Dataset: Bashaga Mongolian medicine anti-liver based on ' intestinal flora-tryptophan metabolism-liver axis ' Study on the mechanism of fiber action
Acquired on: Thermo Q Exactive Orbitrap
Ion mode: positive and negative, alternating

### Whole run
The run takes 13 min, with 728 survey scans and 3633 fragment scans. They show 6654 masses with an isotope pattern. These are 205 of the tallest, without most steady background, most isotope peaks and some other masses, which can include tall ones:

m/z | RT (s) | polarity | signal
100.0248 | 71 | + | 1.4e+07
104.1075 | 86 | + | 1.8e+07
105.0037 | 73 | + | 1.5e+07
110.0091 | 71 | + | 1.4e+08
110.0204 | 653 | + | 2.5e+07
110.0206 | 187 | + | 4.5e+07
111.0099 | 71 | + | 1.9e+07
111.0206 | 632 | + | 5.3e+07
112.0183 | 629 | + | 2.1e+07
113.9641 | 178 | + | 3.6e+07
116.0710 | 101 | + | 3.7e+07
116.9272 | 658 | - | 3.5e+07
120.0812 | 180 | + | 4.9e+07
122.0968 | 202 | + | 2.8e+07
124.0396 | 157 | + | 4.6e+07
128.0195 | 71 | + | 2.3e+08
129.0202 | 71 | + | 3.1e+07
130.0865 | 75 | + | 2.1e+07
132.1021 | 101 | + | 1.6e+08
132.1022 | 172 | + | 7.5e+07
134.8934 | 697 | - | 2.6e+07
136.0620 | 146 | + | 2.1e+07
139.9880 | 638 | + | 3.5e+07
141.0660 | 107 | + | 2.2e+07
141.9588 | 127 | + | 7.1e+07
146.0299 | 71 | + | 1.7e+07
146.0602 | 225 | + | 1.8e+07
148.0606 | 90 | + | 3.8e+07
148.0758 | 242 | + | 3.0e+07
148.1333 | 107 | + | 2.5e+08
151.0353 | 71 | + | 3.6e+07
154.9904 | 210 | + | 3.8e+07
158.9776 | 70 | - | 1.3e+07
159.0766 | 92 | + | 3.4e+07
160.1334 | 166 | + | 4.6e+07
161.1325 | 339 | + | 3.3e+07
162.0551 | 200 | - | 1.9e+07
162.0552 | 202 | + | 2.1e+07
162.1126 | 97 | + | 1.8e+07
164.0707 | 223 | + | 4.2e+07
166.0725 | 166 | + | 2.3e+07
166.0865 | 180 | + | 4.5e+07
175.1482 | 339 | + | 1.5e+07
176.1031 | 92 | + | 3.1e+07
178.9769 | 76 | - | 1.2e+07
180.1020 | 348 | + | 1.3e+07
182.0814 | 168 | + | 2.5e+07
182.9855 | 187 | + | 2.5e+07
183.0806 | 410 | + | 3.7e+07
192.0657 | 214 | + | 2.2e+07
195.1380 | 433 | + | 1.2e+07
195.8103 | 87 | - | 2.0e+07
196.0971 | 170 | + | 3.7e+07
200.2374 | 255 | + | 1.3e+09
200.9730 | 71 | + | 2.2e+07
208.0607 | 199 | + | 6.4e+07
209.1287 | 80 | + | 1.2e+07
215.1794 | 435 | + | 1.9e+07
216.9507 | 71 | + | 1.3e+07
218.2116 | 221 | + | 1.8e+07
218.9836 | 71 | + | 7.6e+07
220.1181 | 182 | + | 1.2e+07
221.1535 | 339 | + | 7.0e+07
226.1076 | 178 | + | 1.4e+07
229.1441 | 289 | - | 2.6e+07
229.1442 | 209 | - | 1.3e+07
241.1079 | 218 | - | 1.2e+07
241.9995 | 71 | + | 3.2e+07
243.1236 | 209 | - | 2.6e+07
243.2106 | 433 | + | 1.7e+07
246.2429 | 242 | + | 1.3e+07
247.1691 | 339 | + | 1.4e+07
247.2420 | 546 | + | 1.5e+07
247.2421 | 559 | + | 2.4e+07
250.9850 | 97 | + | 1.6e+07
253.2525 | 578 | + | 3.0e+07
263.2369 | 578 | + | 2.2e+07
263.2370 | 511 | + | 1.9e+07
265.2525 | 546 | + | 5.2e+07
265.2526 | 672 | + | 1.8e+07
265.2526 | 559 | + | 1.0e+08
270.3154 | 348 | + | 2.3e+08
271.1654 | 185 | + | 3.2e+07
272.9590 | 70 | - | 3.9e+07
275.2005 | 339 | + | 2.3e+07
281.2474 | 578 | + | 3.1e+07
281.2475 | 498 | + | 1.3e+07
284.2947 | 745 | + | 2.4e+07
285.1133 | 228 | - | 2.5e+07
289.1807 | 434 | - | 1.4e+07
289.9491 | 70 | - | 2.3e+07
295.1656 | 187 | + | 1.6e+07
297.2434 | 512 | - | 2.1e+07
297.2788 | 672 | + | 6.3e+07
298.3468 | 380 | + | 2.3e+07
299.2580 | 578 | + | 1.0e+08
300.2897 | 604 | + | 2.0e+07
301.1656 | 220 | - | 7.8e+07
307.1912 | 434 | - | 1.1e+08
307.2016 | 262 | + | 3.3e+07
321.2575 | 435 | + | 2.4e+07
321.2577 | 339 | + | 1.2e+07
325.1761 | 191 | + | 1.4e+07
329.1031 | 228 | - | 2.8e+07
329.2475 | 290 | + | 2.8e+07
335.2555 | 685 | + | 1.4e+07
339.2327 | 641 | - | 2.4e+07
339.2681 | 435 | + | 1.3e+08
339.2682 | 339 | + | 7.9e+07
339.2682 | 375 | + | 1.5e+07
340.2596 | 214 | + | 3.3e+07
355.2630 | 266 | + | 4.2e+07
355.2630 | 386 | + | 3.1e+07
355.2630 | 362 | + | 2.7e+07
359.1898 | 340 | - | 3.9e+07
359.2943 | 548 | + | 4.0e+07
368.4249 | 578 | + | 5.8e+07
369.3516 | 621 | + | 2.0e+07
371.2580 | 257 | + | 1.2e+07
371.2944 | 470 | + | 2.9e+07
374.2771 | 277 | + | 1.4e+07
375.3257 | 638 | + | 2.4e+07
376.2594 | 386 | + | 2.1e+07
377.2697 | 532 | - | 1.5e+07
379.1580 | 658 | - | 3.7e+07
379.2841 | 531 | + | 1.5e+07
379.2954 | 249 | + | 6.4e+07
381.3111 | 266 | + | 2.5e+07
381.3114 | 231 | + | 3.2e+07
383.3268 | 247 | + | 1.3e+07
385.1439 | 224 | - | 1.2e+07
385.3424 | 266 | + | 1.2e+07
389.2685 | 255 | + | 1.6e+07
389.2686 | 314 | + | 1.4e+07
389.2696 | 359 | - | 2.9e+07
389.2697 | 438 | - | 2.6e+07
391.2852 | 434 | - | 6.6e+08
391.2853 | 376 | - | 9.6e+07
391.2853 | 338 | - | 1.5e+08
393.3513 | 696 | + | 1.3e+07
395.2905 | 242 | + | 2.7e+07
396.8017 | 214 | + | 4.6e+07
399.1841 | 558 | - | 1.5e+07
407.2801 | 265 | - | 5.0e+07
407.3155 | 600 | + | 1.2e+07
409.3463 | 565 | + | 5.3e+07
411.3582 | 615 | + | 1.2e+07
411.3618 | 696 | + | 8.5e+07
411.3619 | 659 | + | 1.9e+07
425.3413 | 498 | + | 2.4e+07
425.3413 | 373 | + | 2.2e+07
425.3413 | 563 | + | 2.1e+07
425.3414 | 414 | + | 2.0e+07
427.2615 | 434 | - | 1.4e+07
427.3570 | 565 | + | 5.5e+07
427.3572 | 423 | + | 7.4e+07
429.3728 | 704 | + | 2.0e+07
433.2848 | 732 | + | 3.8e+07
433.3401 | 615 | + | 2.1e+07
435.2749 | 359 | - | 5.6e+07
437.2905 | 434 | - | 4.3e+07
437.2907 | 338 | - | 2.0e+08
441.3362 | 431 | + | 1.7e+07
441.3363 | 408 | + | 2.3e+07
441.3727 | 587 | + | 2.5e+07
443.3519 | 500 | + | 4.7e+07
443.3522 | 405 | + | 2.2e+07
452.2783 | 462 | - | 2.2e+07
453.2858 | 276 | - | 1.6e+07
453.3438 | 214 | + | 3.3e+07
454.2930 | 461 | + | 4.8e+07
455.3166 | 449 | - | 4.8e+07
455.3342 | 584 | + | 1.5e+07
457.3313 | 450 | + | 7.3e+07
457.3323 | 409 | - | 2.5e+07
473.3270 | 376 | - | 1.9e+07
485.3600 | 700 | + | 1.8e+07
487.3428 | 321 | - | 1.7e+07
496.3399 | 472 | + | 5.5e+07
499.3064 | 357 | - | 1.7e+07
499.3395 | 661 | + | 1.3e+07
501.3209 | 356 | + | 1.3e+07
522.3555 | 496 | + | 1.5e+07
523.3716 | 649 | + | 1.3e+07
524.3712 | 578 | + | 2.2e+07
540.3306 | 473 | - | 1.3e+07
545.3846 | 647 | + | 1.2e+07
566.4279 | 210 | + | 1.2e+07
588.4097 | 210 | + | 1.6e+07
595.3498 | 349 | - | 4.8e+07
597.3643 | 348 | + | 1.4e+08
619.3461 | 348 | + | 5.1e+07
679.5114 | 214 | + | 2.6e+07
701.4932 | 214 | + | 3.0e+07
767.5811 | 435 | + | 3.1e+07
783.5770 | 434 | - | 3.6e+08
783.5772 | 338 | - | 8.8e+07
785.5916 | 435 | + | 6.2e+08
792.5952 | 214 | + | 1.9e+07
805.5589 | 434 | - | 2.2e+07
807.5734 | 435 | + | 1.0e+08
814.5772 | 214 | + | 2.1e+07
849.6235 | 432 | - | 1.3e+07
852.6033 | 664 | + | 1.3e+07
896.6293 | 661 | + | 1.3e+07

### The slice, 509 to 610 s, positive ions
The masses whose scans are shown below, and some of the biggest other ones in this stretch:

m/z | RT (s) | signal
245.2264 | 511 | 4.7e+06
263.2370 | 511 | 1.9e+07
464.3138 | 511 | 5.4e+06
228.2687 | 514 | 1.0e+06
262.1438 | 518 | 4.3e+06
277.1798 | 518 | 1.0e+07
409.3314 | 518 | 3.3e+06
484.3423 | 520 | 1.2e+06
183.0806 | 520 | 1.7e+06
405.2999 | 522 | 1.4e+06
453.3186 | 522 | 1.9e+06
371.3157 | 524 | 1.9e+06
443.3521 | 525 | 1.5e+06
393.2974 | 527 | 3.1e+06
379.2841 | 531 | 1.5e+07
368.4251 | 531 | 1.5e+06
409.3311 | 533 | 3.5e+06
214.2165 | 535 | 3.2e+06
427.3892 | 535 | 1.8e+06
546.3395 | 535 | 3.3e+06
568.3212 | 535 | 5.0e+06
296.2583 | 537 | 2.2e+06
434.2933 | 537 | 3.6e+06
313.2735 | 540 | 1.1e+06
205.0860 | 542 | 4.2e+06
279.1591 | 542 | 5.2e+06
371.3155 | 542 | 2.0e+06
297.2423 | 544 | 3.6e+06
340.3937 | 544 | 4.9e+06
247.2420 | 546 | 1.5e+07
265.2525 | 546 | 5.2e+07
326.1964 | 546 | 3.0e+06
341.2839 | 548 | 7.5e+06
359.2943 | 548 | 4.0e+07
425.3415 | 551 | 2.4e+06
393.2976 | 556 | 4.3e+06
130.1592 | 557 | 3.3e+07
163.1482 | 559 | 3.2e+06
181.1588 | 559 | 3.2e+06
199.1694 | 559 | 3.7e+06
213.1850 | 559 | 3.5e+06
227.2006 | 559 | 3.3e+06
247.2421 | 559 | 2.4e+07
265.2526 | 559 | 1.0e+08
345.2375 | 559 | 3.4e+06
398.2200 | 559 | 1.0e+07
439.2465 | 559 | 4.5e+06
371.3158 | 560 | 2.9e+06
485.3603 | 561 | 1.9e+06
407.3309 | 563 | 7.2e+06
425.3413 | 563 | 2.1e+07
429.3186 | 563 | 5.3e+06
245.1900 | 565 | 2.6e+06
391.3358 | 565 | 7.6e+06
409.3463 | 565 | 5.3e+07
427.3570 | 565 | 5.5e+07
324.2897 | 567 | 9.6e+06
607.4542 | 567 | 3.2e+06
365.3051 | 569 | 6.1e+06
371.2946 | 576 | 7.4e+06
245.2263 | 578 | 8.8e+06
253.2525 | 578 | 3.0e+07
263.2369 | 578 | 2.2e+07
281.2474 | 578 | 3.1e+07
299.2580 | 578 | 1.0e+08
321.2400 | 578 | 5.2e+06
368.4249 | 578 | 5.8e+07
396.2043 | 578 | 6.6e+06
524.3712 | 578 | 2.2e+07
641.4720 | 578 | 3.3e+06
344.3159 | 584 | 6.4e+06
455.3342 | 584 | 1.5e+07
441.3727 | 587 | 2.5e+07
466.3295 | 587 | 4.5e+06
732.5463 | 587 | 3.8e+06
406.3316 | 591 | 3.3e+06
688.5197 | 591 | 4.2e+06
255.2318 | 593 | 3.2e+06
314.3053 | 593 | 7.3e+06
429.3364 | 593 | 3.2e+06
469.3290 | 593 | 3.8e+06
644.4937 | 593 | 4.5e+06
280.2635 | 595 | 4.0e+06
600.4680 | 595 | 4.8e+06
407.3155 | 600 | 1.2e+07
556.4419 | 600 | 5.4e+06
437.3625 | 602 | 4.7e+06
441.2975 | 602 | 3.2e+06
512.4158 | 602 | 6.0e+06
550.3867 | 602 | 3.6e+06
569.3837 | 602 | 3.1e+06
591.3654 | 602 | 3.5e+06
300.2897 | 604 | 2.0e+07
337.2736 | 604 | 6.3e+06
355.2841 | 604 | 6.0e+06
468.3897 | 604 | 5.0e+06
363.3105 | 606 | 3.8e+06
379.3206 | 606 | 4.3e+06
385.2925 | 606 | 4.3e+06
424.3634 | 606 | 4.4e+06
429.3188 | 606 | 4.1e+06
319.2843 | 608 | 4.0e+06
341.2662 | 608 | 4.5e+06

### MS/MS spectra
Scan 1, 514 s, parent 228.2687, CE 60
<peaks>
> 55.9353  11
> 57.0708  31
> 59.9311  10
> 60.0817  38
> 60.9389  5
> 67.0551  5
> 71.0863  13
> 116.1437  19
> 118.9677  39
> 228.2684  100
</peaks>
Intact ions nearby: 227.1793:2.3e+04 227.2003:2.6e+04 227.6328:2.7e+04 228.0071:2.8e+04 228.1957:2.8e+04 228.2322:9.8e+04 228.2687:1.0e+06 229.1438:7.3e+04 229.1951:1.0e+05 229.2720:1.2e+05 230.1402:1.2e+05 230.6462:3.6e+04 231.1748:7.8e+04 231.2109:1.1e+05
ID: Best ion formula, uncertain: C15H34N+. (p = 0.81).
Fragment ions:
m/z 228.2684 precursor
m/z 116.1437 C7H18N+
m/z 71.0863 C5H11+
m/z 60.0817 C3H10N+
m/z 57.0708 C4H9+

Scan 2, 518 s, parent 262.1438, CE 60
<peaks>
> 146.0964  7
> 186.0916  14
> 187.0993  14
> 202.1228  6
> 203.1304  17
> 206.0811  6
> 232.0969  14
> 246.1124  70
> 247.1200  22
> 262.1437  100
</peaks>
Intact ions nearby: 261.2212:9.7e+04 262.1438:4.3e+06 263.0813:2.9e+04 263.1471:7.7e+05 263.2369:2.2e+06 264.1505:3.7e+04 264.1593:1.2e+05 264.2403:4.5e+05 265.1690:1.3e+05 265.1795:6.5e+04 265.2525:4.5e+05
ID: Ion C15H20NO3+, likely [M+H]+ of C15H19NO3; structure open.

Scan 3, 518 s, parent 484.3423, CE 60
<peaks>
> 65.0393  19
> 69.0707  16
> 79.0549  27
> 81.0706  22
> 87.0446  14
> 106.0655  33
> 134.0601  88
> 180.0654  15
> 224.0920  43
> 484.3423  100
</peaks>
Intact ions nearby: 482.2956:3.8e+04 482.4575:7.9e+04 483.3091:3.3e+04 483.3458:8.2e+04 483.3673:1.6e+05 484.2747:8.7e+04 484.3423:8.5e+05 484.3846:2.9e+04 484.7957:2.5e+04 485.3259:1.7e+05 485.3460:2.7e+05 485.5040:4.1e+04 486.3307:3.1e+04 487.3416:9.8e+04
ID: Best ion formula, uncertain: C30H46NO4+. (p = 0.83).
Fragment ions:
m/z 484.3423 precursor
m/z 224.0920 C11H14NO4+
m/z 134.0601 C8H8NO+
m/z 106.0655 C7H8N+
m/z 87.0446 C4H7O2+
m/z 81.0706 C6H9+
m/z 79.0549 C6H7+
m/z 69.0707 C5H9+
m/z 65.0393 C5H5+

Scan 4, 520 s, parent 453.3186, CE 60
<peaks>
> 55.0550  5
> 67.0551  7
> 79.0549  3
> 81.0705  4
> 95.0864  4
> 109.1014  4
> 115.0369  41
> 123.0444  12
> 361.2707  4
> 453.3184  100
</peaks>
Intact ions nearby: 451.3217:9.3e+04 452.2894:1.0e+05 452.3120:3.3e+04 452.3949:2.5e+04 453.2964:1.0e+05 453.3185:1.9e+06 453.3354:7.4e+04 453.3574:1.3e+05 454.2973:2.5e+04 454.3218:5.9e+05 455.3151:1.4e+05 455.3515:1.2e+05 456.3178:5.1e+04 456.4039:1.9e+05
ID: Ion C24H46NaO6+, likely [M+Na]+ of C24H46O6; structure open. (p = 0.73).
Fragment ions:
m/z 453.3184 precursor
m/z 123.0444 C7H7O2+
m/z 115.0369 C3H8NaO3+
m/z 109.1014 C8H13+
m/z 95.0864 C7H11+
m/z 81.0705 C6H9+
m/z 79.0549 C6H7+
m/z 67.0551 C5H7+
m/z 55.0550 C4H7+

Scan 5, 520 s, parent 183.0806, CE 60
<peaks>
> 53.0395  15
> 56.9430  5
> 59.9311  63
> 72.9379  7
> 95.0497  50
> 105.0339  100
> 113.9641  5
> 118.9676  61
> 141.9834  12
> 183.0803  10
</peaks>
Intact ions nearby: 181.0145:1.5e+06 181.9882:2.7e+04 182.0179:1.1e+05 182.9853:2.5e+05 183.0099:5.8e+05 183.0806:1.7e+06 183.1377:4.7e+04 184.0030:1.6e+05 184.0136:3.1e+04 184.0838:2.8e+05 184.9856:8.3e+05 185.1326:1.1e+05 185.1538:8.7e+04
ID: Likely Benzophenone, O=C(c1ccccc1)c1ccccc1 (C13H10O, [M+H]+). (p = 0.89).
Fragment ions:
m/z 183.0803 precursor
m/z 105.0339 C7H5O+ benzoyl
m/z 95.0497 C6H7O+
m/z 53.0395 C4H5+
Chance of each structure for C13H10O [M+H]+:
Benzophenone, O=C(c1ccccc1)c1ccccc1, p=0.89
something else, p=0.11

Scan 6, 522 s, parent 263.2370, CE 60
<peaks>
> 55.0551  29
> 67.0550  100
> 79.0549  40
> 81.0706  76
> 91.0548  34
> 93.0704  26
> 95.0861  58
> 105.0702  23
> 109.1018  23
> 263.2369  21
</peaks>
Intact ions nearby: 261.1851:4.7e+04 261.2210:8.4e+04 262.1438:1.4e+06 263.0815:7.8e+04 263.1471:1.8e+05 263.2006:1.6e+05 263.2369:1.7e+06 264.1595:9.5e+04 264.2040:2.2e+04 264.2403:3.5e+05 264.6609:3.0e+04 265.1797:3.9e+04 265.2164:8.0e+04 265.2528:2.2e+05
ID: Ion formula C18H31O+; adduct and structure open. (p = 1.00).
Fragment ions:
m/z 263.2369 precursor
m/z 109.1018 C8H13+
m/z 105.0702 C8H9+
m/z 95.0861 C7H11+
m/z 93.0704 C7H9+
m/z 91.0548 C7H7+
m/z 81.0706 C6H9+
m/z 79.0549 C6H7+
m/z 67.0550 C5H7+
m/z 55.0551 C4H7+

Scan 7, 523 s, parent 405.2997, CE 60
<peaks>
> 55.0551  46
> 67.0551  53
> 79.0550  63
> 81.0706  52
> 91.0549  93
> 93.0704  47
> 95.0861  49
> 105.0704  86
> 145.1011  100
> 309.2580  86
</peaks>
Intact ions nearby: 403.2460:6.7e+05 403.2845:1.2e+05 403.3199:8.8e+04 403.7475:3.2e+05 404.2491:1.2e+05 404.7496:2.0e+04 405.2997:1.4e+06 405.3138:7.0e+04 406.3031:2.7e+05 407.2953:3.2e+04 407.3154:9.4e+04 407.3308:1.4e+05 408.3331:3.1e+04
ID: [M+H]+ of C25H40O4; a weak lead is methyl (3alpha)-3-hydroxy-12-oxocholan-24-oate, COC(=O)CCC(C)C1CCC2C3CCC4CC(O)CCC4(C)C3CC(=O)C12C or something close to it. (p = 0.58).
Fragment ions:
m/z 145.1011 C11H13+
m/z 105.0704 C8H9+
m/z 95.0861 C7H11+
m/z 93.0704 C7H9+
m/z 91.0549 C7H7+
m/z 81.0706 C6H9+
m/z 79.0550 C6H7+
m/z 67.0551 C5H7+
m/z 55.0551 C4H7+
Chance of each structure for C25H40O4 [M+H]+:
methyl (3alpha)-3-hydroxy-12-oxocholan-24-oate, COC(=O)CCC(C)C1CCC2C3CCC4CC(O)CCC4(C)C3CC(=O)C12C, p=0.18
something else, p=0.82

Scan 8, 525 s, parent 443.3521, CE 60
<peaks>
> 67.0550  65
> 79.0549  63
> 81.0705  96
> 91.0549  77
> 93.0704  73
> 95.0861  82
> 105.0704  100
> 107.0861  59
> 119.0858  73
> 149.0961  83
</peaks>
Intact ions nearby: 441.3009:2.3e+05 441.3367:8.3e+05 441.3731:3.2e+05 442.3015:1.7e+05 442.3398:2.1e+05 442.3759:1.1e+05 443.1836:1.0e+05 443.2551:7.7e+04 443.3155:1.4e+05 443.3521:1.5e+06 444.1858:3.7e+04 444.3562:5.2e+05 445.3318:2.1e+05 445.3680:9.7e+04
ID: Ion C29H47O3+, likely [M+H]+ of C29H46O3; structure open. (p = 0.76).
Fragment ions:
m/z 149.0961 C10H13O+
m/z 119.0858 C9H11+
m/z 107.0861 C8H11+
m/z 105.0704 C8H9+
m/z 95.0861 C7H11+
m/z 93.0704 C7H9+
m/z 91.0549 C7H7+
m/z 81.0705 C6H9+
m/z 79.0549 C6H7+
m/z 67.0550 C5H7+

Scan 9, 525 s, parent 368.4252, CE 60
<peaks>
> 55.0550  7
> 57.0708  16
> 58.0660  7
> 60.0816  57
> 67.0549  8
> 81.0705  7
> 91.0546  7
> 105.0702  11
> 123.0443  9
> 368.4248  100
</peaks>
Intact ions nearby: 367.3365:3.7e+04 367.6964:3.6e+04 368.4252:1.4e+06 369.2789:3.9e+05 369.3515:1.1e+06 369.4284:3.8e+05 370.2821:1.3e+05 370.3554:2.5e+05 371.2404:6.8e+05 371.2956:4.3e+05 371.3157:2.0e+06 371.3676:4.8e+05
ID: [M]+ of C25H54N; a weak lead is docosyl(trimethyl)azanium, CCCCCCCCCCCCCCCCCCCCCC[N+](C)(C)C or something close to it. (p = 0.52).
Fragment ions:
m/z 368.4248 precursor
m/z 60.0816 C3H10N+
m/z 58.0660 C3H8N+
m/z 57.0708 C4H9+
m/z 55.0550 C4H7+
Chance of each structure for C25H54N [M]+:
docosyl(trimethyl)azanium, CCCCCCCCCCCCCCCCCCCCCC[N+](C)(C)C, p=0.43
something else, p=0.57

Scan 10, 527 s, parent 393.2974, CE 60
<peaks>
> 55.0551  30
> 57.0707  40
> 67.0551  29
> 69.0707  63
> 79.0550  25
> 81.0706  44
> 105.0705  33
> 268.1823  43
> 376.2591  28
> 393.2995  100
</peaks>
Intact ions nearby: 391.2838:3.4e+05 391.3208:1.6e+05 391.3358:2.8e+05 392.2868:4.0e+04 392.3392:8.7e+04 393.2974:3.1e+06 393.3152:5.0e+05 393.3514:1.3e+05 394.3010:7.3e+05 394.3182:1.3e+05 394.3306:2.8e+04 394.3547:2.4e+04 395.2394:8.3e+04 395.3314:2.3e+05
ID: Ion C22H42NaO4+, likely [M+Na]+ of C22H42O4; structure open. (p = 0.81).
Fragment ions:
m/z 393.2995 precursor
m/z 105.0705 C8H9+
m/z 81.0706 C6H9+
m/z 79.0550 C6H7+
m/z 69.0707 C5H9+
m/z 67.0551 C5H7+
m/z 57.0707 C4H9+
m/z 55.0551 C4H7+

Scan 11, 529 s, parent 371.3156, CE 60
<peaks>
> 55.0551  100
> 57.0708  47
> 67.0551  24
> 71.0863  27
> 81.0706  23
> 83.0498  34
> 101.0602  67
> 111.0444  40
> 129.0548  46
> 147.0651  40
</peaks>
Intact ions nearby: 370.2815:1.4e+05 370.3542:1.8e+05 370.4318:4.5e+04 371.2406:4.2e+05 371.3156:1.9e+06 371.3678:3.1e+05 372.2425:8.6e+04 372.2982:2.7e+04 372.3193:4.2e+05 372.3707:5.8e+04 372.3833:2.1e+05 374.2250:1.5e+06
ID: Tentatively Di(2-ethylhexyl) adipate, CCCCC(CC)COC(=O)CCCCC(=O)OCC(CC)CCCC (C22H42O4, [M+H]+). (p = 0.54). Class: Fatty Acyls.
Fragment ions:
m/z 147.0651 C6H11O4+
m/z 129.0548 C6H9O3+
m/z 111.0444 C6H7O2+
m/z 101.0602 C5H9O2+
m/z 83.0498 C5H7O+
m/z 81.0706 C6H9+
m/z 71.0863 C5H11+
m/z 67.0551 C5H7+
m/z 57.0708 C4H9+
m/z 55.0551 C4H7+
Chance of each structure for C22H42O4 [M+H]+:
Di(2-ethylhexyl) adipate, CCCCC(CC)COC(=O)CCCCC(=O)OCC(CC)CCCC, p=0.54
something else, p=0.46

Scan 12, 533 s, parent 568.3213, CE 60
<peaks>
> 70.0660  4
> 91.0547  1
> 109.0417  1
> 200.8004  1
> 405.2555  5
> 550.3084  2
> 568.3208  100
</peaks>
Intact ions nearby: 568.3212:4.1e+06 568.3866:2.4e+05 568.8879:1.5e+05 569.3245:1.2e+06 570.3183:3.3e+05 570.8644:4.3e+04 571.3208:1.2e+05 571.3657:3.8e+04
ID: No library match. No formula scored well. Low-mass fragments fit 91.0547 C7H7+, 70.0660 C4H8N+.

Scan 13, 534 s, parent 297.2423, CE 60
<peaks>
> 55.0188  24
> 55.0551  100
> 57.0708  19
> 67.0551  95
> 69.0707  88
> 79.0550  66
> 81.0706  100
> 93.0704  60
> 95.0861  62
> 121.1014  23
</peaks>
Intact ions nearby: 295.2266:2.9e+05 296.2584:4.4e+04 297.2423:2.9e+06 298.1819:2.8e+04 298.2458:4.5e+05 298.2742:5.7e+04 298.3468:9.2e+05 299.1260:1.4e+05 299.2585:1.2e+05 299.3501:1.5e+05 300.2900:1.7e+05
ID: A weak lead: FA 18:2;O, C18H32O3, [M+H]+. (p = 0.67).
Fragment ions:
m/z 121.1014 C9H13+
m/z 95.0861 C7H11+
m/z 93.0704 C7H9+
m/z 81.0706 C6H9+
m/z 79.0550 C6H7+
m/z 69.0707 C5H9+
m/z 67.0551 C5H7+
m/z 57.0708 C4H9+
m/z 55.0551 C4H7+
m/z 55.0188 C3H3O+

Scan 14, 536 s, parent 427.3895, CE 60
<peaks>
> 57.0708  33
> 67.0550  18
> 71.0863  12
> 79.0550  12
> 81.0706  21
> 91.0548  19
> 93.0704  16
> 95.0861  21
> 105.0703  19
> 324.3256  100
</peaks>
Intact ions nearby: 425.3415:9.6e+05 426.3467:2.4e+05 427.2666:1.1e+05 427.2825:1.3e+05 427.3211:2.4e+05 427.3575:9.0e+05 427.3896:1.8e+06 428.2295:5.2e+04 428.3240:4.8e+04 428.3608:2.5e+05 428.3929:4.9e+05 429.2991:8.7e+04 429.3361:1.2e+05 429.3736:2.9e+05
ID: Best ion formula, uncertain: C25H51N2O3+. A better scan would help confirm this. (p = 0.84).
Fragment ions:
m/z 105.0703 C8H9+
m/z 95.0861 C7H11+
m/z 93.0704 C7H9+
m/z 91.0548 C7H7+
m/z 81.0706 C6H9+
m/z 79.0550 C6H7+
m/z 71.0863 C5H11+
m/z 67.0550 C5H7+
m/z 57.0708 C4H9+
Chance of each structure for C25H50N2O3 [M+H]+:
carboxymethyl-dimethyl-[3-(octadecanoylamino)propyl]azanium, CCCCCCCCCCCCCCCCCC(=O)NCCC[N+](C)(C)CC(=O)[O-], p=0.12
something else, p=0.88

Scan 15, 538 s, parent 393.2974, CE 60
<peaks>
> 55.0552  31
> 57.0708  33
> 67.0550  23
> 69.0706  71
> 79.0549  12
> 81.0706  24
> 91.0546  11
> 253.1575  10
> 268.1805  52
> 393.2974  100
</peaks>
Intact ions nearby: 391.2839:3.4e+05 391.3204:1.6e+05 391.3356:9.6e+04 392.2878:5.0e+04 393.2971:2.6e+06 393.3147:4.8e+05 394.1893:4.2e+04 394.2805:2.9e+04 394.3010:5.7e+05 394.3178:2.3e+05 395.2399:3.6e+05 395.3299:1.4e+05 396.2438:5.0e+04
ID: Ion C22H42NaO4+, likely [M+Na]+ of C22H42O4; structure open. (p = 0.80).
Fragment ions:
m/z 393.2974 precursor
m/z 91.0546 C7H7+
m/z 81.0706 C6H9+
m/z 79.0549 C6H7+
m/z 69.0706 C5H9+
m/z 67.0550 C5H7+
m/z 57.0708 C4H9+
m/z 55.0552 C4H7+

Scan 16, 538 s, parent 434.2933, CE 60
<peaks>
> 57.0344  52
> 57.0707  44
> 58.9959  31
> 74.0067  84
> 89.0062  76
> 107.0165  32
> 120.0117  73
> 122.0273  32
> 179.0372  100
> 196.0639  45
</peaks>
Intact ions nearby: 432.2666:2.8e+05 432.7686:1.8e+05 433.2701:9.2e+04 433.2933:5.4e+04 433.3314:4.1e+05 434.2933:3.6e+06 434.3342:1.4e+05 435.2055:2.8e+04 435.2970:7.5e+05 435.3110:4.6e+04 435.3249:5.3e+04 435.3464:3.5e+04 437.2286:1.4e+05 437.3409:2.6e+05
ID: Best ion formula, uncertain: C22H44NO5S+. (p = 0.89).
Fragment ions:
m/z 196.0639 C6H14NO4S+
m/z 122.0273 C3H8NO2S+
m/z 120.0117 C3H6NO2S+
m/z 107.0165 C3H7O2S+
m/z 89.0062 C3H5OS+
m/z 74.0067 C2H4NS+
m/z 58.9959 C2H3S+
m/z 57.0707 C4H9+
m/z 57.0344 C3H5O+

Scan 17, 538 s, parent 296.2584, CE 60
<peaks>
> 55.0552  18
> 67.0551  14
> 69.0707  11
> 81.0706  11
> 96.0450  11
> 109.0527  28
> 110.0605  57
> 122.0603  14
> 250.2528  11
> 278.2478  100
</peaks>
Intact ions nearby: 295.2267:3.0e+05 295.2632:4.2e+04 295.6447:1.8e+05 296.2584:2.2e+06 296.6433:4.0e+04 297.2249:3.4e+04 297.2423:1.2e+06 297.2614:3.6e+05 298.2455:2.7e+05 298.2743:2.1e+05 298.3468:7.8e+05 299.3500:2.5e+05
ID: Ion formula C18H34NO2+; adduct and structure open. (p = 0.99).
Fragment ions:
m/z 122.0603 C7H8NO+
m/z 110.0605 C6H8NO+
m/z 109.0527 C6H7NO+•
m/z 96.0450 C5H6NO+
m/z 81.0706 C6H9+
m/z 69.0707 C5H9+
m/z 67.0551 C5H7+
m/z 55.0552 C4H7+

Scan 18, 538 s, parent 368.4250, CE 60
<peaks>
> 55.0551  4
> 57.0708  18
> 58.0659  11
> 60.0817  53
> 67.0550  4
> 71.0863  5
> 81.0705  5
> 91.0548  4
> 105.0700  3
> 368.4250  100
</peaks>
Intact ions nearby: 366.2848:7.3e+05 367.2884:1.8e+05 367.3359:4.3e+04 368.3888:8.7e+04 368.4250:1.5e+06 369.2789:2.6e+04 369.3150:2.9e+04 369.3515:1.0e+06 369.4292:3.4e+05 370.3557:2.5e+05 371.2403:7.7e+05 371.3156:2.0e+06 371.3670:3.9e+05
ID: [M]+ of C25H54N; a weak lead is docosyl(trimethyl)azanium, CCCCCCCCCCCCCCCCCCCCCC[N+](C)(C)C or something close to it. (p = 0.52). Class: Organonitrogen compounds.
Fragment ions:
m/z 368.4250 precursor
m/z 71.0863 C5H11+
m/z 60.0817 C3H10N+
m/z 58.0659 C3H8N+
m/z 57.0708 C4H9+
m/z 55.0551 C4H7+
Chance of each structure for C25H54N [M]+:
docosyl(trimethyl)azanium, CCCCCCCCCCCCCCCCCCCCCC[N+](C)(C)C, p=0.44
something else, p=0.56

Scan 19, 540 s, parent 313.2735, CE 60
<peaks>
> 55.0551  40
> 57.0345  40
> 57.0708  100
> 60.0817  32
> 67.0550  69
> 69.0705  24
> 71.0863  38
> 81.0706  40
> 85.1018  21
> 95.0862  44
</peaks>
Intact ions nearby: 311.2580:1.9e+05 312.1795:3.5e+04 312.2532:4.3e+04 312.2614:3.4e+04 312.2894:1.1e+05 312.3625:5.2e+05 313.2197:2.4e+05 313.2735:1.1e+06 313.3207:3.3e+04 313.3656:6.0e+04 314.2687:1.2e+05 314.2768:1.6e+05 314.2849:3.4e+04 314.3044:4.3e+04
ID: Likely the lipid MG 16:0 (C19H38O4, [M+H-H2O]+). (p = 0.87).
Fragment ions:
m/z 95.0862 C7H11+
m/z 85.1018 C6H13+
m/z 81.0706 C6H9+
m/z 71.0863 C5H11+
m/z 69.0705 C5H9+
m/z 67.0550 C5H7+
m/z 57.0708 C4H9+
m/z 57.0345 C3H5O+
m/z 55.0551 C4H7+

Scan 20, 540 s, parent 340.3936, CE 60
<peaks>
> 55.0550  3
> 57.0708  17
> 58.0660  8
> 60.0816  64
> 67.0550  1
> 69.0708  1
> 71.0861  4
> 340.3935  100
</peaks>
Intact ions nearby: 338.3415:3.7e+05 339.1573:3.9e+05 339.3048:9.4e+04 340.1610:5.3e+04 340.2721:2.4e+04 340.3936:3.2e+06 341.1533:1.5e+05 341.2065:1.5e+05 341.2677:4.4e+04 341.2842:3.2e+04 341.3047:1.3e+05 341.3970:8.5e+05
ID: Ion C23H50N+, likely [M]+ of C23H50N; structure open. (p = 0.71).
Fragment ions:
m/z 340.3935 precursor
m/z 71.0861 C5H11+
m/z 60.0816 C3H10N+
m/z 58.0660 C3H8N+
m/z 57.0708 C4H9+
m/z 55.0550 C4H7+

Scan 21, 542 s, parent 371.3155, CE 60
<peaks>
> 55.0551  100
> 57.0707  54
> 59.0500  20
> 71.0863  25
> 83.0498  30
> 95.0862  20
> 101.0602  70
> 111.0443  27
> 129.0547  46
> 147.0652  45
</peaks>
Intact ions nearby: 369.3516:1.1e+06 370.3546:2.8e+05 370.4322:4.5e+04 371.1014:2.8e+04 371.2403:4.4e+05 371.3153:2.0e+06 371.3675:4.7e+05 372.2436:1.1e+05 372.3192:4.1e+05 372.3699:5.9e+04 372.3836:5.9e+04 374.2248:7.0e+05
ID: Tentatively Di(2-ethylhexyl) adipate, CCCCC(CC)COC(=O)CCCCC(=O)OCC(CC)CCCC (C22H42O4, [M+H]+). (p = 0.55).
Fragment ions:
m/z 147.0652 C6H11O4+
m/z 129.0547 C6H9O3+
m/z 111.0443 C6H7O2+
m/z 101.0602 C5H9O2+
m/z 95.0862 C7H11+
m/z 83.0498 C5H7O+
m/z 71.0863 C5H11+
m/z 59.0500 C3H7O+
m/z 57.0707 C4H9+
m/z 55.0551 C4H7+
Chance of each structure for C22H42O4 [M+H]+:
Di(2-ethylhexyl) adipate, CCCCC(CC)COC(=O)CCCCC(=O)OCC(CC)CCCC, p=0.55
something else, p=0.45

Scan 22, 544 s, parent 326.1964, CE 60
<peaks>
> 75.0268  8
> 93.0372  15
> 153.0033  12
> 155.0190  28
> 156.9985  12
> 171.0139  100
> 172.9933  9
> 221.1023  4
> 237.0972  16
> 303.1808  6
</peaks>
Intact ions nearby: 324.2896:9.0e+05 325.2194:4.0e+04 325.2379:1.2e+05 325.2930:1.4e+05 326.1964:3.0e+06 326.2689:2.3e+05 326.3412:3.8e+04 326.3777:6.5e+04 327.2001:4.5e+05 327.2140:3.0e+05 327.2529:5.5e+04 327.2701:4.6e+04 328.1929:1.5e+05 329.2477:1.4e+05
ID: Best ion formula, uncertain: C17H28NO5+. This spectrum alone may not be enough to confirm it. Much of the strong signal is not assigned to this ion.

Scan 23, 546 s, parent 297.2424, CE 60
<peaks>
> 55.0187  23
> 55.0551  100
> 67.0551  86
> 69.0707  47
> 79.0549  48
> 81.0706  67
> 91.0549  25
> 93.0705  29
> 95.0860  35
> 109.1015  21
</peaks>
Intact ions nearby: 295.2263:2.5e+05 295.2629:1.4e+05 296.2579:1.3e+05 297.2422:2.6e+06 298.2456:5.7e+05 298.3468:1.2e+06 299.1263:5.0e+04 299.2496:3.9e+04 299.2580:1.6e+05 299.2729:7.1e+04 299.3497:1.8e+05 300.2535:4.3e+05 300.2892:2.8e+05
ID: A weak lead: FA 18:2;O, C18H32O3, [M+H]+. (p = 0.67).
Fragment ions:
m/z 109.1015 C8H13+
m/z 95.0860 C7H11+
m/z 93.0705 C7H9+
m/z 91.0549 C7H7+
m/z 81.0706 C6H9+
m/z 79.0549 C6H7+
m/z 69.0707 C5H9+
m/z 67.0551 C5H7+
m/z 55.0551 C4H7+
m/z 55.0187 C3H3O+

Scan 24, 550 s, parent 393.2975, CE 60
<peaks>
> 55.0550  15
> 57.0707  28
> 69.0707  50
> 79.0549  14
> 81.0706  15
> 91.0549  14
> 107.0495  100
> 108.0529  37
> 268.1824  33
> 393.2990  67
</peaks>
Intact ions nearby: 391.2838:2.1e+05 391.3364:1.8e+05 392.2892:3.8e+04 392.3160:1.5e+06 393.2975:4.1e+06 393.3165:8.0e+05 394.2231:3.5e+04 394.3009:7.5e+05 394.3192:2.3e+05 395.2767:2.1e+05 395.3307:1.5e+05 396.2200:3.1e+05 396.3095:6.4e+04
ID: Ion C22H42NaO4+, likely [M+Na]+ of C22H42O4; structure open. A better scan would help confirm this. (p = 0.76).
Fragment ions:
m/z 393.2990 precursor
m/z 107.0495 C7H7O+
m/z 91.0549 C7H7+
m/z 81.0706 C6H9+
m/z 79.0549 C6H7+
m/z 69.0707 C5H9+
m/z 57.0707 C4H9+
m/z 55.0550 C4H7+

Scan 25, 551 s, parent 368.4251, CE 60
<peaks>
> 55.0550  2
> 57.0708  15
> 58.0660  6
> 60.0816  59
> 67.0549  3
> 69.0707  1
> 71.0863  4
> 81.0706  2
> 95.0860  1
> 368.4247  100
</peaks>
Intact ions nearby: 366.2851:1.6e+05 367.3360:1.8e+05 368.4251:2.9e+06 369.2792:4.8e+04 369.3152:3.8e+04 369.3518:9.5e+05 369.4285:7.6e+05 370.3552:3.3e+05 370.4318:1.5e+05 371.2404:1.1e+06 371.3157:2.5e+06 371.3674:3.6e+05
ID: [M]+ of C25H54N; a weak lead is docosyl(trimethyl)azanium, CCCCCCCCCCCCCCCCCCCCCC[N+](C)(C)C or something close to it. (p = 0.52). Class: Organonitrogen compounds.
Fragment ions:
m/z 368.4247 precursor
m/z 71.0863 C5H11+
m/z 60.0816 C3H10N+
m/z 58.0660 C3H8N+
m/z 57.0708 C4H9+
m/z 55.0550 C4H7+
Chance of each structure for C25H54N [M]+:
docosyl(trimethyl)azanium, CCCCCCCCCCCCCCCCCCCCCC[N+](C)(C)C, p=0.45
something else, p=0.55

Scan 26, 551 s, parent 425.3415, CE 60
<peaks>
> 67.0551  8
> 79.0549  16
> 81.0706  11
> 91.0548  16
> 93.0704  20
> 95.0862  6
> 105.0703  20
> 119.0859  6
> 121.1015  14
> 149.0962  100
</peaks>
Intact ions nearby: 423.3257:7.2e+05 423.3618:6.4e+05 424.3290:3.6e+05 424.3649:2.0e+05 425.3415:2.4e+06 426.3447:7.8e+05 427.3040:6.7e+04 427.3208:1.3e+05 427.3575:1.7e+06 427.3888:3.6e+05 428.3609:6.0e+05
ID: [M+H]+ of C29H44O2; a weak lead is alpha-Tocotrienol, CC(C)=CCCC(C)=CCCC(C)=CCCC1(C)CCc2c(C)c(O)c(C)c(C)c2O1 or something close to it. (p = 0.50).
Fragment ions:
m/z 149.0962 C10H13O+
m/z 121.1015 C9H13+
m/z 119.0859 C9H11+
m/z 105.0703 C8H9+
m/z 95.0862 C7H11+
m/z 93.0704 C7H9+
m/z 91.0548 C7H7+
m/z 81.0706 C6H9+
m/z 79.0549 C6H7+
m/z 67.0551 C5H7+
Chance of each structure for C29H44O2 [M+H]+:
alpha-Tocotrienol, CC(C)=CCCC(C)=CCCC(C)=CCCC1(C)CCc2c(C)c(O)c(C)c(C)c2O1, p=0.35
CC(=CCCC(C)=CCCC(C)=CCCC1(C)CCc2c(C)cc(C)c(C)c2O1)CO (in silico), p=0.05
something else, p=0.60

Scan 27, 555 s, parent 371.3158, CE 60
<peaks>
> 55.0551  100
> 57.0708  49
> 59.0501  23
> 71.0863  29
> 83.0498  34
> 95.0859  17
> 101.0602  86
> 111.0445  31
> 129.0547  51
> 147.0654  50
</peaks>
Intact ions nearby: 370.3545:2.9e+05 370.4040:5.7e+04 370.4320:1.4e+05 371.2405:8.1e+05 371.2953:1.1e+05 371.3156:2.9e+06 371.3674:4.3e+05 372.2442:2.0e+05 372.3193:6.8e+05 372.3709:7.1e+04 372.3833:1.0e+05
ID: Tentatively Di(2-ethylhexyl) adipate, CCCCC(CC)COC(=O)CCCCC(=O)OCC(CC)CCCC (C22H42O4, [M+H]+). (p = 0.55).
Fragment ions:
m/z 147.0654 C6H11O4+
m/z 129.0547 C6H9O3+
m/z 111.0445 C6H7O2+
m/z 101.0602 C5H9O2+
m/z 95.0859 C7H11+
m/z 83.0498 C5H7O+
m/z 71.0863 C5H11+
m/z 59.0501 C3H7O+
m/z 57.0708 C4H9+
m/z 55.0551 C4H7+
Chance of each structure for C22H42O4 [M+H]+:
Di(2-ethylhexyl) adipate, CCCCC(CC)COC(=O)CCCCC(=O)OCC(CC)CCCC, p=0.55
something else, p=0.45

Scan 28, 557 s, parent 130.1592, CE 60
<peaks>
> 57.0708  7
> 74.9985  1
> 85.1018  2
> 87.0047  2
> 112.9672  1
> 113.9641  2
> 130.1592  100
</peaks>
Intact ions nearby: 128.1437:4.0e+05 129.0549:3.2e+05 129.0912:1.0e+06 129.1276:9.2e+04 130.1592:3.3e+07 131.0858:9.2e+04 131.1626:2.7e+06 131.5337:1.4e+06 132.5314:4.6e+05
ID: Best ion formula, uncertain: C8H20N+. (p = 0.57).
Fragment ions:
m/z 130.1592 precursor
m/z 85.1018 C6H13+
m/z 57.0708 C4H9+

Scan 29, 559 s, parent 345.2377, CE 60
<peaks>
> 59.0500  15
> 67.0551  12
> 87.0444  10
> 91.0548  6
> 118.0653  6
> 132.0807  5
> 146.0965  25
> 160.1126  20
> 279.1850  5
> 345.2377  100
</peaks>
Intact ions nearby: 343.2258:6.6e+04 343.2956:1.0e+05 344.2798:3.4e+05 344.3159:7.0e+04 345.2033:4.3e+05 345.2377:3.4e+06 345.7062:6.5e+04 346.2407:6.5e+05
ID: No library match. No formula scored well. Low-mass fragments fit 160.1126 C11H14N+, 118.0653 C8H8N+, 91.0548 C7H7+, 87.0444 C4H7O2+, 67.0551 C5H7+.

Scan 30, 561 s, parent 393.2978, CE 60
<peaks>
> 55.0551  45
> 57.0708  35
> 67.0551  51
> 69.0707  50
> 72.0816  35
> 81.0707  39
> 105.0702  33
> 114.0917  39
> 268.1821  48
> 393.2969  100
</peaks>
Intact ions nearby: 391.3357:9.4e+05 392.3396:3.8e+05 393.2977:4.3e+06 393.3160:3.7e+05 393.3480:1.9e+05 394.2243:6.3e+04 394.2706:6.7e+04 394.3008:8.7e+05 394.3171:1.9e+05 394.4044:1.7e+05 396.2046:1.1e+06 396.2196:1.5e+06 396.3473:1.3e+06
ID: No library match. No formula scored well. Low-mass fragments fit 114.0917 C6H12NO+, 105.0702 C8H9+, 81.0707 C6H9+, 72.0816 C4H10N+, 69.0707 C5H9+.

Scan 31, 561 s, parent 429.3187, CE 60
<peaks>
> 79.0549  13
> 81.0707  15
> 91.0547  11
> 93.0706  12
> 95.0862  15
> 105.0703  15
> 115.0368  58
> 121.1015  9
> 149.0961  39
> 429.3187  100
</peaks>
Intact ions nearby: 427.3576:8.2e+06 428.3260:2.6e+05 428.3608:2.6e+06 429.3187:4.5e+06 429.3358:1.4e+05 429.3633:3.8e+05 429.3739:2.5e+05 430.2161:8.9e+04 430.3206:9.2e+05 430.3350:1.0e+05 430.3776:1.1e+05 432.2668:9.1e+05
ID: Ion C22H46NaO6+, likely [M+Na]+ of C22H46O6; structure open. (p = 0.75).
Fragment ions:
m/z 429.3187 precursor
m/z 149.0961 C10H13O+
m/z 121.1015 C9H13+
m/z 115.0368 C3H8NaO3+
m/z 105.0703 C8H9+
m/z 95.0862 C7H11+
m/z 93.0706 C7H9+
m/z 91.0547 C7H7+
m/z 81.0707 C6H9+
m/z 79.0549 C6H7+

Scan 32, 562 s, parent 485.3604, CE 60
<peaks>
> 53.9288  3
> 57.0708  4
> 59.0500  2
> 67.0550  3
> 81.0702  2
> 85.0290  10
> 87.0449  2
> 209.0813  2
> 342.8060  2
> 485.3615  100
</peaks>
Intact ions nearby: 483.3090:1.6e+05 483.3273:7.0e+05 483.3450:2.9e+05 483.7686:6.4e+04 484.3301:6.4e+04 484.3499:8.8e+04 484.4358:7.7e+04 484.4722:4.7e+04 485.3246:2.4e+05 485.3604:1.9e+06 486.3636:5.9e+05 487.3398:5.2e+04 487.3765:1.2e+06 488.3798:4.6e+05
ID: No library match. No formula scored well. Low-mass fragments fit 87.0449 C4H7O2+, 85.0290 C4H5O2+, 81.0702 C6H9+, 67.0550 C5H7+.

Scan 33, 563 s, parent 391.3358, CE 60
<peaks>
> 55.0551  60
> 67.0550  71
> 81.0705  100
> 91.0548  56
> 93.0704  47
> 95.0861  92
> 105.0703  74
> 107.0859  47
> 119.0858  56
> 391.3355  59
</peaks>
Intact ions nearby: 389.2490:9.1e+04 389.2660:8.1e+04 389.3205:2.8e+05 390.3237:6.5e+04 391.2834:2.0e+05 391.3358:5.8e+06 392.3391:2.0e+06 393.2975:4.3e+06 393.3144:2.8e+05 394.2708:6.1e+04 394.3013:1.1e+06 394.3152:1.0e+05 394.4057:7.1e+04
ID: Best ion formula, uncertain: C29H43+. (p = 0.68).
Fragment ions:
m/z 391.3355 precursor
m/z 119.0858 C9H11+
m/z 107.0859 C8H11+
m/z 105.0703 C8H9+
m/z 95.0861 C7H11+
m/z 93.0704 C7H9+
m/z 91.0548 C7H7+
m/z 81.0705 C6H9+
m/z 67.0550 C5H7+
m/z 55.0551 C4H7+

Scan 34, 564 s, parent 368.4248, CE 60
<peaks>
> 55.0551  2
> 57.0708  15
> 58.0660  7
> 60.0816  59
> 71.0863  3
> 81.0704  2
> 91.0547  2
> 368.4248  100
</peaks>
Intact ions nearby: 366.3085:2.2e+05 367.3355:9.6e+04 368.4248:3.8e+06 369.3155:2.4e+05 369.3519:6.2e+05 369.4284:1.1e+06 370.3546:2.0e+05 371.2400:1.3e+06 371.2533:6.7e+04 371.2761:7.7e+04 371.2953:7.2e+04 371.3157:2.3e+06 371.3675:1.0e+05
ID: [M]+ of C25H54N; a weak lead is docosyl(trimethyl)azanium, CCCCCCCCCCCCCCCCCCCCCC[N+](C)(C)C or something close to it. (p = 0.52).
Fragment ions:
m/z 368.4248 precursor
m/z 71.0863 C5H11+
m/z 60.0816 C3H10N+
m/z 58.0660 C3H8N+
m/z 57.0708 C4H9+
Chance of each structure for C25H54N [M]+:
docosyl(trimethyl)azanium, CCCCCCCCCCCCCCCCCCCCCC[N+](C)(C)C, p=0.45
something else, p=0.55

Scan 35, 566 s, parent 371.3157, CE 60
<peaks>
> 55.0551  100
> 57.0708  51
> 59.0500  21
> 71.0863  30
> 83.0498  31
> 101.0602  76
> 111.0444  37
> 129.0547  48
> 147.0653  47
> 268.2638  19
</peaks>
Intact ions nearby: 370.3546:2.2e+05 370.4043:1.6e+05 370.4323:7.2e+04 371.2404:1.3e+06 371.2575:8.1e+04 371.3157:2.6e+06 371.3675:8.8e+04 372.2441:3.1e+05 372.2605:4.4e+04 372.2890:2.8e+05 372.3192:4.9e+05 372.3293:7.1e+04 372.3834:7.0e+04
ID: Tentatively Di(2-ethylhexyl) adipate, CCCCC(CC)COC(=O)CCCCC(=O)OCC(CC)CCCC (C22H42O4, [M+H]+). (p = 0.55).
Fragment ions:
m/z 147.0653 C6H11O4+
m/z 129.0547 C6H9O3+
m/z 111.0444 C6H7O2+
m/z 101.0602 C5H9O2+
m/z 83.0498 C5H7O+
m/z 71.0863 C5H11+
m/z 59.0500 C3H7O+
m/z 57.0708 C4H9+
m/z 55.0551 C4H7+
Chance of each structure for C22H42O4 [M+H]+:
Di(2-ethylhexyl) adipate, CCCCC(CC)COC(=O)CCCCC(=O)OCC(CC)CCCC, p=0.55
something else, p=0.45

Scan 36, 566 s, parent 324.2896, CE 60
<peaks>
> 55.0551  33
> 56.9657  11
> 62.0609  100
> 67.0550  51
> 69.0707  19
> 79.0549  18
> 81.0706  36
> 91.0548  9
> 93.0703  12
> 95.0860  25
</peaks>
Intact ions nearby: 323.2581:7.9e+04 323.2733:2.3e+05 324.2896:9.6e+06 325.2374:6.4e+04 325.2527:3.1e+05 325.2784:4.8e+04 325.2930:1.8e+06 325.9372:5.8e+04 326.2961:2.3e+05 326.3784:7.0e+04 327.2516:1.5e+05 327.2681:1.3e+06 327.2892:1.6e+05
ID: A weak lead: NAE 18:2, C20H37NO2, [M+H]+. (p = 0.90).
Fragment ions:
m/z 95.0860 C7H11+
m/z 93.0703 C7H9+
m/z 91.0548 C7H7+
m/z 81.0706 C6H9+
m/z 79.0549 C6H7+
m/z 69.0707 C5H9+
m/z 67.0550 C5H7+
m/z 62.0609 C2H8NO+
m/z 55.0551 C4H7+

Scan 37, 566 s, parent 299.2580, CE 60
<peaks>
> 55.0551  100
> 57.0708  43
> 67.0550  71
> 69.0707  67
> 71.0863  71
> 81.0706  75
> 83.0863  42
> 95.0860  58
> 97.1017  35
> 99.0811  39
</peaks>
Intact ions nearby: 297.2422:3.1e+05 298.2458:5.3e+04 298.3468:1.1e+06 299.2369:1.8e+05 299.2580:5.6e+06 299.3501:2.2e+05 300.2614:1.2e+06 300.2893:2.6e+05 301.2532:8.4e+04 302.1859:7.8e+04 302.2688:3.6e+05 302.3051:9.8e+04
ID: Ion C18H35O3+, likely [M+H]+ of C18H34O3; structure open. (p = 0.80).
Fragment ions:
m/z 99.0811 C6H11O+
m/z 97.1017 C7H13+
m/z 95.0860 C7H11+
m/z 83.0863 C6H11+
m/z 81.0706 C6H9+
m/z 71.0863 C5H11+
m/z 69.0707 C5H9+
m/z 67.0550 C5H7+
m/z 57.0708 C4H9+
m/z 55.0551 C4H7+

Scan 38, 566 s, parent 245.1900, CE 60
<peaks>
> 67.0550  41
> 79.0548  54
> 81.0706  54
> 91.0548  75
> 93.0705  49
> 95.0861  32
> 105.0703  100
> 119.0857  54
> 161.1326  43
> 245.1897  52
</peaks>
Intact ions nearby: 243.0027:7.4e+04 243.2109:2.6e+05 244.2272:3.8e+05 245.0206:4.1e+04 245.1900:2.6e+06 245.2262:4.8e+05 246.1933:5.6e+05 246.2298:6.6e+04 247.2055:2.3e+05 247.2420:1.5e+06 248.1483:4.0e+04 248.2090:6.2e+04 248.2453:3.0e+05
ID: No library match. Formula candidates: C17H25O+ 0.94. Assuming C17H25O+: peaks explained: 161.1326 C12H17+, 119.0857 C9H11+, 105.0703 C8H9+, 95.0861 C7H11+, 93.0705 C7H9+, 91.0548 C7H7+, 81.0706 C6H9+, 79.0548 C6H7+, 67.0550 C5H7+.

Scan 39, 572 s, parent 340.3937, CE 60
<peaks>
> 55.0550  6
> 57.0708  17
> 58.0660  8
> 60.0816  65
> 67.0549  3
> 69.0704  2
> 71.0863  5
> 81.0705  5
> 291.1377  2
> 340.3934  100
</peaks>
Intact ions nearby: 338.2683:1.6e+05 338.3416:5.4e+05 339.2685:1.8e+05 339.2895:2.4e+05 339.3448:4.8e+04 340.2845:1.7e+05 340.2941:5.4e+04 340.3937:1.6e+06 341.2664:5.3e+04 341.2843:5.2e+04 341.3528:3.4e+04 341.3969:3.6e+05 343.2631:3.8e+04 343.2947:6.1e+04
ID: Ion C23H50N+, likely [M]+ of C23H50N; structure open. (p = 0.70).
Fragment ions:
m/z 340.3934 precursor
m/z 71.0863 C5H11+
m/z 60.0816 C3H10N+
m/z 58.0660 C3H8N+
m/z 57.0708 C4H9+
m/z 55.0550 C4H7+

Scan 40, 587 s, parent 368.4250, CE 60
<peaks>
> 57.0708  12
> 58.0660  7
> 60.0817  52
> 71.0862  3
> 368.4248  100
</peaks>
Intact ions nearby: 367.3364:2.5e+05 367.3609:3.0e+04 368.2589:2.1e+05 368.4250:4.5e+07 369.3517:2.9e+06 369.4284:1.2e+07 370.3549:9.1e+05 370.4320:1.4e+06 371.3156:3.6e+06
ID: [M]+ of C25H54N; a weak lead is docosyl(trimethyl)azanium, CCCCCCCCCCCCCCCCCCCCCC[N+](C)(C)C or something close to it. (p = 0.53). Class: Organonitrogen compounds.
Fragment ions:
m/z 368.4248 precursor
m/z 71.0862 C5H11+
m/z 60.0817 C3H10N+
m/z 58.0660 C3H8N+
m/z 57.0708 C4H9+
Chance of each structure for C25H54N [M]+:
docosyl(trimethyl)azanium, CCCCCCCCCCCCCCCCCCCCCC[N+](C)(C)C, p=0.46
something else, p=0.54

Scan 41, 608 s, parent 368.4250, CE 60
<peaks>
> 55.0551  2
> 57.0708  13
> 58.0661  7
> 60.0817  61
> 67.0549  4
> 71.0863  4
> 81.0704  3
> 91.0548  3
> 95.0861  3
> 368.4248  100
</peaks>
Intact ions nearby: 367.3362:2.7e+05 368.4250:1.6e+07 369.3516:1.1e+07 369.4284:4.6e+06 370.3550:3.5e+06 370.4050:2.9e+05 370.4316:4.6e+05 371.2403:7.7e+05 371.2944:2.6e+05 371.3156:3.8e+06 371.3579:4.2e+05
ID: [M]+ of C25H54N; a weak lead is docosyl(trimethyl)azanium, CCCCCCCCCCCCCCCCCCCCCC[N+](C)(C)C or something close to it. (p = 0.52).
Fragment ions:
m/z 368.4248 precursor
m/z 71.0863 C5H11+
m/z 60.0817 C3H10N+
m/z 58.0661 C3H8N+
m/z 57.0708 C4H9+
Chance of each structure for C25H54N [M]+:
docosyl(trimethyl)azanium, CCCCCCCCCCCCCCCCCCCCCC[N+](C)(C)C, p=0.45
something else, p=0.55

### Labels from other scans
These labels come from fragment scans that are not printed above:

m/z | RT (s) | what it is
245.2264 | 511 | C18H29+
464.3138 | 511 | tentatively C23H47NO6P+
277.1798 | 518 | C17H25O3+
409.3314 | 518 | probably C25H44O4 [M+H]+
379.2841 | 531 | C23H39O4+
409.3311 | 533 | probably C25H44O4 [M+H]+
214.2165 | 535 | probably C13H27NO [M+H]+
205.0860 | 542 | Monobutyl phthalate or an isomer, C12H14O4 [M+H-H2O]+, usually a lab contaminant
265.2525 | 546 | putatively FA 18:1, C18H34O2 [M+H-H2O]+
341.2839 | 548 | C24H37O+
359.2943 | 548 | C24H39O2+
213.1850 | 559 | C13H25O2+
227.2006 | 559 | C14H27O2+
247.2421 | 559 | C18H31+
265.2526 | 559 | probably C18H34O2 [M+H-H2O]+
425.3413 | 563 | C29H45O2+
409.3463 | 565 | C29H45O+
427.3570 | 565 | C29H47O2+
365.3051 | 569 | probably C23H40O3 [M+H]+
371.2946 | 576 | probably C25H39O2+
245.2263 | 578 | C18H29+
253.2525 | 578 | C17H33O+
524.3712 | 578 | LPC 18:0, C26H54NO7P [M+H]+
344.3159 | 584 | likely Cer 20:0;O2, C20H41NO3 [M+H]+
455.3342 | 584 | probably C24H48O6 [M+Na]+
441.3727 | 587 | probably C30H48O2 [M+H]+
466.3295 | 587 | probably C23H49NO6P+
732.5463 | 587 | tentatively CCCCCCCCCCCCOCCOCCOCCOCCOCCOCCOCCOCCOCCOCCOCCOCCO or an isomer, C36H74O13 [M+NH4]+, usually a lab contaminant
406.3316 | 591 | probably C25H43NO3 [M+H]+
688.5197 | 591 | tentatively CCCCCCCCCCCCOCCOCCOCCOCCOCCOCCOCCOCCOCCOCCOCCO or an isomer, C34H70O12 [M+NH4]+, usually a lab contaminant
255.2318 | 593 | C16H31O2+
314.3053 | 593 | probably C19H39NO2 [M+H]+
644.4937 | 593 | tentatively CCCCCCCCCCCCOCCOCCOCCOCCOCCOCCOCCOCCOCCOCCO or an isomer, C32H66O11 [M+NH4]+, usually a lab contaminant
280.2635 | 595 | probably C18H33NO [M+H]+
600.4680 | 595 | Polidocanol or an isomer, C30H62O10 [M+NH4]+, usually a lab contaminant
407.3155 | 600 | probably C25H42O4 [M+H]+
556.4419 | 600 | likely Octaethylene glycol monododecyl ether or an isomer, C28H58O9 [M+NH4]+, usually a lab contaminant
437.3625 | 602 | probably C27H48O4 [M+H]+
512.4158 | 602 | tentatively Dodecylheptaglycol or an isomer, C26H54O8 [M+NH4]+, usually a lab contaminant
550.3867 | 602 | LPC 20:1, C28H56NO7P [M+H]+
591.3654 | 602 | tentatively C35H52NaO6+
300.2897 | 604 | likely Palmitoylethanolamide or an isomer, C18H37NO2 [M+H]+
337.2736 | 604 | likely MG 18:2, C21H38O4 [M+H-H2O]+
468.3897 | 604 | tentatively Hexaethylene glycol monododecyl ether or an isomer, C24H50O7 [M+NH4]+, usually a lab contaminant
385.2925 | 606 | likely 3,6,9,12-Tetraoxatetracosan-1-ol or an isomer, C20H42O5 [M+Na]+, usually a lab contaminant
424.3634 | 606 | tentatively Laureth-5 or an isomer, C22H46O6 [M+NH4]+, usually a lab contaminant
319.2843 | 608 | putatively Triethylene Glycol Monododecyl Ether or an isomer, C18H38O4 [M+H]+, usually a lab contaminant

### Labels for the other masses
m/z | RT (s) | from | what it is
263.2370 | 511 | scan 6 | C18H31O+
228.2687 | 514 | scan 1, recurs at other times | tentatively C15H34N+ (perhaps background, or a peak's tail)
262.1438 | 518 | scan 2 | probably C15H19NO3 [M+H]+
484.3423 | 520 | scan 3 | tentatively C30H46NO4+
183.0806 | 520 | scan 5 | likely Benzophenone, C13H10O [M+H]+, usually a lab contaminant
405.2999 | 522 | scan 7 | tentatively methyl (3alpha)-3-hydroxy-12-oxocholan-24-oate or an isomer, C25H40O4 [M+H]+
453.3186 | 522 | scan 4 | probably C24H46O6 [M+Na]+
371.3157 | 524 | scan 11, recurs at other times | tentatively Di(2-ethylhexyl) adipate, C22H42O4 [M+H]+, usually a lab contaminant (perhaps background, or a peak's tail)
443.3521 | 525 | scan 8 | probably C29H46O3 [M+H]+
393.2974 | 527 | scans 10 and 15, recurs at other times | probably C22H42O4 [M+Na]+ (perhaps background, or a peak's tail)
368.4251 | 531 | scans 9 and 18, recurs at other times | tentatively docosyl(trimethyl)azanium or an isomer, C25H54N [M]+, usually a lab contaminant (perhaps background, or a peak's tail)
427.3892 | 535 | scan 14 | tentatively C25H51N2O3+
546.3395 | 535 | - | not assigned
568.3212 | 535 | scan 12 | not assigned
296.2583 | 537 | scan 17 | C18H34NO2+
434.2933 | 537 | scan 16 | tentatively C22H44NO5S+
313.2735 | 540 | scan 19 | likely MG 16:0, C19H38O4 [M+H-H2O]+
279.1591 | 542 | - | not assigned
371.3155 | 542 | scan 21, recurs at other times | tentatively Di(2-ethylhexyl) adipate, C22H42O4 [M+H]+, usually a lab contaminant (perhaps background, or a peak's tail)
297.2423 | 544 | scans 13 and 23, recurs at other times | tentatively FA 18:2;O, C18H32O3 [M+H]+ (perhaps background, or a peak's tail)
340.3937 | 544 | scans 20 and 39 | probably C23H50N [M]+
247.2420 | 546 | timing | probably [M+H-2H2O]+ of the molecule that gives 265.2525 (putatively FA 18:1)
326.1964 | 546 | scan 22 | tentatively C17H28NO5+ (the spectrum may be mixed)
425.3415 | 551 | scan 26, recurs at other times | tentatively alpha-Tocotrienol or an isomer, C29H44O2 [M+H]+ (perhaps background, or a peak's tail)
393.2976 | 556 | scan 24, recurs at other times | probably C22H42O4 [M+Na]+ (perhaps background, or a peak's tail)
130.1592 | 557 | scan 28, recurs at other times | tentatively C8H20N+ (perhaps background, or a peak's tail)
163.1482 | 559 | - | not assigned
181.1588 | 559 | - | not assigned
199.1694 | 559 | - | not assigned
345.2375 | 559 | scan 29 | not assigned
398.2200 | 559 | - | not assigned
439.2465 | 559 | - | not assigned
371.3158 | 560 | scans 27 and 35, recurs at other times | tentatively Di(2-ethylhexyl) adipate, C22H42O4 [M+H]+, usually a lab contaminant (perhaps background, or a peak's tail)
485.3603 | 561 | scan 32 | not assigned
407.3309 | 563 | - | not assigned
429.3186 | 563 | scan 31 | probably C22H46O6 [M+Na]+
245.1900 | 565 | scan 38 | not assigned
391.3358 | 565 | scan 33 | tentatively C29H43+
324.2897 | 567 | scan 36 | tentatively NAE 18:2, C20H37NO2 [M+H]+
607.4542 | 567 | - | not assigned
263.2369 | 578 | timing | probably [M+H-2H2O]+ of the molecule that gives 299.2580 (C18H34O3)
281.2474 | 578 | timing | probably [M+H-H2O]+ of the molecule that gives 299.2580 (C18H34O3)
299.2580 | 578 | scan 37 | probably C18H34O3 [M+H]+
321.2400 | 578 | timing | probably [M+Na]+ of the molecule that gives 299.2580 (C18H34O3)
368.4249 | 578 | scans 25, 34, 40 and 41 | tentatively docosyl(trimethyl)azanium or an isomer, C25H54N [M]+, usually a lab contaminant
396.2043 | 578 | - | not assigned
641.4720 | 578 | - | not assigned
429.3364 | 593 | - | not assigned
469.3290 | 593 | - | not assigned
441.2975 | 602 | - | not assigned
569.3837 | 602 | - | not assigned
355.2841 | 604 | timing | probably [M+H]+ of the molecule that gives 337.2736 (likely MG 18:2)
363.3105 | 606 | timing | probably [M+H]+ of the molecule that gives 385.2925 (likely 3,6,9,12-Tetraoxatetracosan-1-ol or an isomer), usually a lab contaminant
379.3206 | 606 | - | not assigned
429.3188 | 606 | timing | probably [M+Na]+ of the molecule that gives 424.3634 (tentatively Laureth-5 or an isomer), usually a lab contaminant
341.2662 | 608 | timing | probably [M+Na]+ of the molecule that gives 319.2843 (putatively Triethylene Glycol Monododecyl Ether or an isomer), usually a lab contaminant

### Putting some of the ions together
- At 546 s, 2 masses probably come from one molecule, putatively FA 18:1 (C18H34O2): 265.2525 [M+H-H2O]+ and 247.2420 [M+H-2H2O]+.
- At 578 s, 4 masses probably come from one molecule, C18H34O3: 299.2580 [M+H]+, 321.2400 [M+Na]+, 281.2474 [M+H-H2O]+ and 263.2369 [M+H-2H2O]+.
- At 604 s, 2 masses probably come from one molecule, likely MG 18:2 (C21H38O4): 337.2736 [M+H-H2O]+ and 355.2841 [M+H]+.
- At 606 s, 2 masses probably come from one molecule, likely 3,6,9,12-Tetraoxatetracosan-1-ol or an isomer (C20H42O5), usually a lab contaminant: 385.2925 [M+Na]+ and 363.3105 [M+H]+.
- At 606 s, 2 masses probably come from one molecule, tentatively Laureth-5 or an isomer (C22H46O6), usually a lab contaminant: 424.3634 [M+NH4]+ and 429.3188 [M+Na]+.
- At 608 s, 2 masses probably come from one molecule, putatively Triethylene Glycol Monododecyl Ether or an isomer (C18H38O4), usually a lab contaminant: 319.2843 [M+H]+ and 341.2662 [M+Na]+.